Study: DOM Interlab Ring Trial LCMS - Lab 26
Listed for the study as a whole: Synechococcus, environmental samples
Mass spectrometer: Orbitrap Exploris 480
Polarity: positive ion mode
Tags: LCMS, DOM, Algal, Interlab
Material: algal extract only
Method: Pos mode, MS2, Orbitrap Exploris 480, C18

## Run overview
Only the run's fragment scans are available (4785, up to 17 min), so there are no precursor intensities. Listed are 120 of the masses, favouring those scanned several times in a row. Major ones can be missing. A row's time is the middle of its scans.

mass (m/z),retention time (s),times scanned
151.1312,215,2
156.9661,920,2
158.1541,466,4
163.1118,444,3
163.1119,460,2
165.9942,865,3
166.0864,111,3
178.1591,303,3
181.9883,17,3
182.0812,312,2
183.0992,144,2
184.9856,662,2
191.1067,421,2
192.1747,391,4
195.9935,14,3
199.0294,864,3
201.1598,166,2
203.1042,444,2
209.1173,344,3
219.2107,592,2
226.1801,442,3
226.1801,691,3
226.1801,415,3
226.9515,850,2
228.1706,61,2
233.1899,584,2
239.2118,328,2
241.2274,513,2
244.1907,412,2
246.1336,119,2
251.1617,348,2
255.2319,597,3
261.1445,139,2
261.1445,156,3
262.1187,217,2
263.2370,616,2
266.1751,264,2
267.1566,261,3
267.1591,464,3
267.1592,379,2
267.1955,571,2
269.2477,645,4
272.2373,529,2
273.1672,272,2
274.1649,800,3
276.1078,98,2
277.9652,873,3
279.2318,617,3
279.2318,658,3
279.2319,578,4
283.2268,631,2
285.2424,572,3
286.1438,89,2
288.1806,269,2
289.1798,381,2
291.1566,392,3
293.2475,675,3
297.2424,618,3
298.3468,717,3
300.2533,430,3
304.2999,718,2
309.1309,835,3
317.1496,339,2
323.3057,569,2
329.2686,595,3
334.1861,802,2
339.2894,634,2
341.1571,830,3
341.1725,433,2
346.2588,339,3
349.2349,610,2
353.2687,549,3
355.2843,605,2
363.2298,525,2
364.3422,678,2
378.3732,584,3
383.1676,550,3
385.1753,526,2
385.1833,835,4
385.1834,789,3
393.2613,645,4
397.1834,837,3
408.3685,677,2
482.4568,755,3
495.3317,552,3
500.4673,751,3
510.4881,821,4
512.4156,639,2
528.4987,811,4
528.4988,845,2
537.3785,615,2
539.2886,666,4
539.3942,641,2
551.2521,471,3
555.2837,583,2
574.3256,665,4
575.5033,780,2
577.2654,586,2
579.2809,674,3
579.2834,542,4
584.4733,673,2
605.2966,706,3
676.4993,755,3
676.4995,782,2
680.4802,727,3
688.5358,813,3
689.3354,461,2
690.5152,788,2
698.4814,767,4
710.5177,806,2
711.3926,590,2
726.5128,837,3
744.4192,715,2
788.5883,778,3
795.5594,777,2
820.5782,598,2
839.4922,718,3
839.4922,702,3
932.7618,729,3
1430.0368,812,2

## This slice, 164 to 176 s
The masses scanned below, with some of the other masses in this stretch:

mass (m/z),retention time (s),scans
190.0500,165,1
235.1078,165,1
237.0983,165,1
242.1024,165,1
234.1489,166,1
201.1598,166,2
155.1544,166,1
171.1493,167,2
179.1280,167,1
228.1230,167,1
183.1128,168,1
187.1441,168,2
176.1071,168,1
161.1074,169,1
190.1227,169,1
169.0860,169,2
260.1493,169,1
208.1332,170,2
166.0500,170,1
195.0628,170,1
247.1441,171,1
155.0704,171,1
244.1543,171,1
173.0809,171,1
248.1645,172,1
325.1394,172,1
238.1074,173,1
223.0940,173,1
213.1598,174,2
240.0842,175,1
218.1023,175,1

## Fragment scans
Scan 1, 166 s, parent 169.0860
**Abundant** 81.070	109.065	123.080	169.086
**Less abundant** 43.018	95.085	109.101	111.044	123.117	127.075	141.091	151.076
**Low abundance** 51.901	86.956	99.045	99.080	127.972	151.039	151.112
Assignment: C9H13O3+; most likely C9H12O3 as [M+H]+. No structure assigned.
Annotated peaks:
169.086 = C9H13O3+ (precursor)
151.076 = C9H11O2+
141.091 = C8H13O2+
127.075 = C7H11O2+
123.080 = C8H11O+
111.044 = C6H7O2+
109.065 = C7H9O+
99.080 = C6H11O+
99.045 = C5H7O2+
95.085 = C7H11+
81.070 = C6H9+
43.018 = C2H3O+
Chance of each structure for C9H12O3 [M+H]+:
3-methyl-2-(3-oxobutyl)-2H-furan-5-one, CC(=O)CCC1OC(=O)C=C1C (27%)
3,5-dimethyl-5-(2-oxopropyl)furan-2-one, CC(=O)CC1(C)C=C(C)C(=O)O1 (14%)
CC(=O)CCC1=C(C)COC1=O (in silico) (5%)
something else (54%)

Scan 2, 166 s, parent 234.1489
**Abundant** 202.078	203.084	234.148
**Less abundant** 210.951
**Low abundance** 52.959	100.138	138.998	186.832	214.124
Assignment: Ion formula probably C14H20NO2+. A better scan would help confirm this. Much of the strong signal is not assigned to this ion.

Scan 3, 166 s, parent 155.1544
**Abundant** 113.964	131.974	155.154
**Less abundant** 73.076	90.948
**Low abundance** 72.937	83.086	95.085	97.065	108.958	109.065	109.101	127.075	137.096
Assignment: Ion formula probably C9H19N2+. A better scan would help confirm this.

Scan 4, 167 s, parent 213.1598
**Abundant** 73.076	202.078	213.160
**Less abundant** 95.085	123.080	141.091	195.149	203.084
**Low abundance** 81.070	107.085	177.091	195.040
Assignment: Ion formula C11H21N2O2+; adduct and structure open.
Annotated peaks:
213.160 = C11H21N2O2+ (precursor)
195.149 = C11H19N2O+
141.091 = C8H13O2+
123.080 = C8H11O+
95.085 = C7H11+
73.076 = C3H9N2+

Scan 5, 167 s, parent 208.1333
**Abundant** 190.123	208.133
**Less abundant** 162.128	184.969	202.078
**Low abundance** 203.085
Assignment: Ion formula C12H18NO2+; adduct and structure open.
Annotated peaks:
208.133 = C12H18NO2+ (precursor)
190.123 = C12H16NO+
162.128 = C11H16N+

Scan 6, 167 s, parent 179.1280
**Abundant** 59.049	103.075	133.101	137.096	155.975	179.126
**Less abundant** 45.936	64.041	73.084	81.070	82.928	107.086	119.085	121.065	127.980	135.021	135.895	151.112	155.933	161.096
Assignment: C8H19O4+; most likely C8H18O4 as [M+H]+. No structure assigned.

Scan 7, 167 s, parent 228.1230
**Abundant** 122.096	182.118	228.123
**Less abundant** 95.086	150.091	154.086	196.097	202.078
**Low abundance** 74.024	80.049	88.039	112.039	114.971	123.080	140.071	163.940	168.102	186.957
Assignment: C11H18NO4+; most likely C11H17NO4 as [M+H]+. No structure assigned. Class: Carboxylic acids and derivatives.
Annotated peaks:
228.123 = C11H18NO4+ (precursor)
196.097 = C10H14NO3+
182.118 = C10H16NO2+
168.102 = C9H14NO2+
154.086 = C8H12NO2+
150.091 = C9H12NO+
123.080 = C8H11O+
122.096 = C8H12N+
95.086 = C7H11+
80.049 = C5H6N+
74.024 = C2H4NO2+
Chance of each structure for C11H17NO4 [M+H]+:
C=C(C)C1CNC(C(=O)O)C1CC(=O)OC (in silico) (15%)
something else (85%)

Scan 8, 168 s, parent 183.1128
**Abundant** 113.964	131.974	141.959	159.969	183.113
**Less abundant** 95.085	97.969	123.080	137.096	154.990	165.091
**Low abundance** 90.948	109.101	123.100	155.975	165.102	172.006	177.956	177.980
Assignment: Ion formula probably C9H15N2O2+. This spectrum alone may not be enough to confirm it. Much of the strong signal is not assigned to this ion.

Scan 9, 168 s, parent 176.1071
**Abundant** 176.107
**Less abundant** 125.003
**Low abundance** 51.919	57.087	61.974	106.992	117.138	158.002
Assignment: Ion formula probably C11H14NO+. Possibly formed in the source.

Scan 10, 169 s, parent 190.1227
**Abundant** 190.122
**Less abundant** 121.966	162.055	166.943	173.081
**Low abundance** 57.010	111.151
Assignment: Ion formula probably C12H16NO+. This ion alone may not settle the call.

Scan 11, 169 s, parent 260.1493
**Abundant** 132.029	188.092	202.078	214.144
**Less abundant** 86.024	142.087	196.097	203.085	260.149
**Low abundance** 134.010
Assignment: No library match. Formula: undetermined. Neutral losses: CH2O2 to 214.144. Small ions: 142.087 C7H12NO2+, 86.024 C3H4NO2+.

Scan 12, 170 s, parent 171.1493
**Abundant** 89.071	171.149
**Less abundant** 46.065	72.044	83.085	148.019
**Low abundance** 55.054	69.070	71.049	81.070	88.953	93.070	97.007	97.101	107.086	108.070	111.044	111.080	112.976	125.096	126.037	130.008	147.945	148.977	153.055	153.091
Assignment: C9H19N2O+; most likely C9H18N2O as [M+H]+. No structure assigned.
Annotated peaks:
171.149 = C9H19N2O+ (precursor)
125.096 = C8H13O+
111.080 = C7H11O+
107.086 = C8H11+
97.101 = C7H13+
93.070 = C7H9+
89.071 = C3H9N2O+
83.085 = C6H11+
81.070 = C6H9+
72.044 = C3H6NO+
71.049 = C4H7O+
69.070 = C5H9+
46.065 = C2H8N+
Chance of each structure for C9H18N2O [M+H]+:
3-Cyclohexyl-1,1-dimethylurea, CN(C)C(=O)NC1CCCCC1 (45%)
something else (55%)

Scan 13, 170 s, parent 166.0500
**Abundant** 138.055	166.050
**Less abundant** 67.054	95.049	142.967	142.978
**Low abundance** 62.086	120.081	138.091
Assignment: Ion formula C8H8NO3+; adduct and structure open.
Annotated peaks:
166.050 = C8H8NO3+ (precursor)
138.055 = C7H8NO2+
95.049 = C6H7O+
67.054 = C5H7+

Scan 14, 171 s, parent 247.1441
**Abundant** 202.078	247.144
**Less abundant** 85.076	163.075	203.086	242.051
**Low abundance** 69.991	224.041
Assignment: Ion formula probably C14H19N2O2+. This ion alone may not settle the call.

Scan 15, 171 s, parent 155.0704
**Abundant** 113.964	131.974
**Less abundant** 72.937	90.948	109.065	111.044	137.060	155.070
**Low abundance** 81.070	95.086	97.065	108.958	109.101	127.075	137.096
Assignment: Ion formula C8H11O3+; adduct and structure open. Much of the strong signal is not assigned to this ion.

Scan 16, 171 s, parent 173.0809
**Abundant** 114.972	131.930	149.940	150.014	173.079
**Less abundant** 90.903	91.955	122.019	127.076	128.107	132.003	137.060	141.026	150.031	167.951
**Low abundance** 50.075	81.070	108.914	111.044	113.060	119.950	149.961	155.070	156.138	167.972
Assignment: Ion formula C8H13O4+; adduct and structure open. A better scan would help confirm this. Much of the strong signal is not assigned to this ion.

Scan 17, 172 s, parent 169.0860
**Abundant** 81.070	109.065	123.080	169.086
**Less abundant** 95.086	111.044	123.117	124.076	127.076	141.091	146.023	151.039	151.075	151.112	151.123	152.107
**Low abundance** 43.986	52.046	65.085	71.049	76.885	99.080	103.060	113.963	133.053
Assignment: C9H13O3+; most likely C9H12O3 as [M+H]+. No structure assigned.
Annotated peaks:
169.086 = C9H13O3+ (precursor)
151.075 = C9H11O2+
141.091 = C8H13O2+
127.076 = C7H11O2+
123.080 = C8H11O+
111.044 = C6H7O2+
109.065 = C7H9O+
99.080 = C6H11O+
95.086 = C7H11+
81.070 = C6H9+
Chance of each structure for C9H12O3 [M+H]+:
3-methyl-2-(3-oxobutyl)-2H-furan-5-one, CC(=O)CCC1OC(=O)C=C1C (22%)
3,5-dimethyl-5-(2-oxopropyl)furan-2-one, CC(=O)CC1(C)C=C(C)C(=O)O1 (10%)
CC(=O)CCC1=C(C)COC1=O (in silico) (5%)
something else (63%)

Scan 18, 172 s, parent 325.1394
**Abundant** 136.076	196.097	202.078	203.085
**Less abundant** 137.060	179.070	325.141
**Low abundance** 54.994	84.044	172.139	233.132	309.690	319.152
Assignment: C15H21N2O6+; most likely C15H20N2O6 as [M+H]+. No structure assigned. Much of the strong signal is not assigned to this ion.

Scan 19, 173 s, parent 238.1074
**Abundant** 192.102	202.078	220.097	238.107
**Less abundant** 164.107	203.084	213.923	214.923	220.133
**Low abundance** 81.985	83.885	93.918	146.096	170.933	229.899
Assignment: Ion formula C12H16NO4+; adduct and structure open.
Annotated peaks:
238.107 = C12H16NO4+ (precursor)
220.097 = C12H14NO3+
192.102 = C11H14NO2+
164.107 = C10H14NO+

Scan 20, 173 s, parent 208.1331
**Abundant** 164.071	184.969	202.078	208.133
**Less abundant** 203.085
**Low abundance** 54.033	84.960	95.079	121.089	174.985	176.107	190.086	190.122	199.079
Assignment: Ion formula C12H18NO2+; adduct and structure open. A better scan would help confirm this.

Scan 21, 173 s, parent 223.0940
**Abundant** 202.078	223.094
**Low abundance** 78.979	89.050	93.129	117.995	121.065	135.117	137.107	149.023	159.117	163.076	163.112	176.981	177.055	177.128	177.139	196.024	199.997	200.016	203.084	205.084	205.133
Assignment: Ion formula probably C10H16NaO4+. This ion alone may not settle the call.

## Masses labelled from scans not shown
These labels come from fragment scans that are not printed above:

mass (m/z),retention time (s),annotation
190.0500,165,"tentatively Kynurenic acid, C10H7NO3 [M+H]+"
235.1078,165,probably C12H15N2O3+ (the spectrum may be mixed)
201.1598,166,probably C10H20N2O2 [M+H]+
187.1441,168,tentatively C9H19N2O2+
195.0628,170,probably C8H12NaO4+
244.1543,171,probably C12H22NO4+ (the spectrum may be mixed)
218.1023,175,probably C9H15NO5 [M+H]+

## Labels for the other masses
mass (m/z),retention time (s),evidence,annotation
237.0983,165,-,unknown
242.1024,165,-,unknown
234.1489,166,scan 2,tentatively C14H20NO2+ (the spectrum may be mixed)
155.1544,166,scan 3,tentatively C9H19N2+
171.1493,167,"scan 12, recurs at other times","probably C9H18N2O [M+H]+ (perhaps background, or a peak's tail)"
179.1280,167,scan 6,probably C8H18O4 [M+H]+
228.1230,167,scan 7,probably C11H17NO4 [M+H]+
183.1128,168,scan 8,tentatively C9H15N2O2+ (the spectrum may be mixed)
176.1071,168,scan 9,tentatively C11H14NO+
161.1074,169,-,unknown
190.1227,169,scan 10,tentatively C12H16NO+
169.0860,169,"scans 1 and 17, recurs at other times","probably C9H12O3 [M+H]+ (perhaps background, or a peak's tail)"
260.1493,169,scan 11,unknown
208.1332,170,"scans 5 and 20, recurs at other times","C12H18NO2+ (perhaps background, or a peak's tail)"
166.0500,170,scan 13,C8H8NO3+
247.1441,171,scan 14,tentatively C14H19N2O2+
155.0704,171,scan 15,probably C8H11O3+ (the spectrum may be mixed)
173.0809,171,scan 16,probably C8H13O4+ (the spectrum may be mixed)
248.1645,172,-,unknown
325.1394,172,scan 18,probably C15H20N2O6 [M+H]+ (the spectrum may be mixed)
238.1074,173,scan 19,C12H16NO4+
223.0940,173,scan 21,tentatively C10H16NaO4+
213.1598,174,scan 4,C11H21N2O2+
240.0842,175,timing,probably [M+Na]+ of the molecule that gives 218.1023 (C9H15NO5)

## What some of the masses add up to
- At 175 s, 2 masses probably come from one molecule, C9H15NO5: 218.1023 [M+H]+ and 240.0842 [M+Na]+.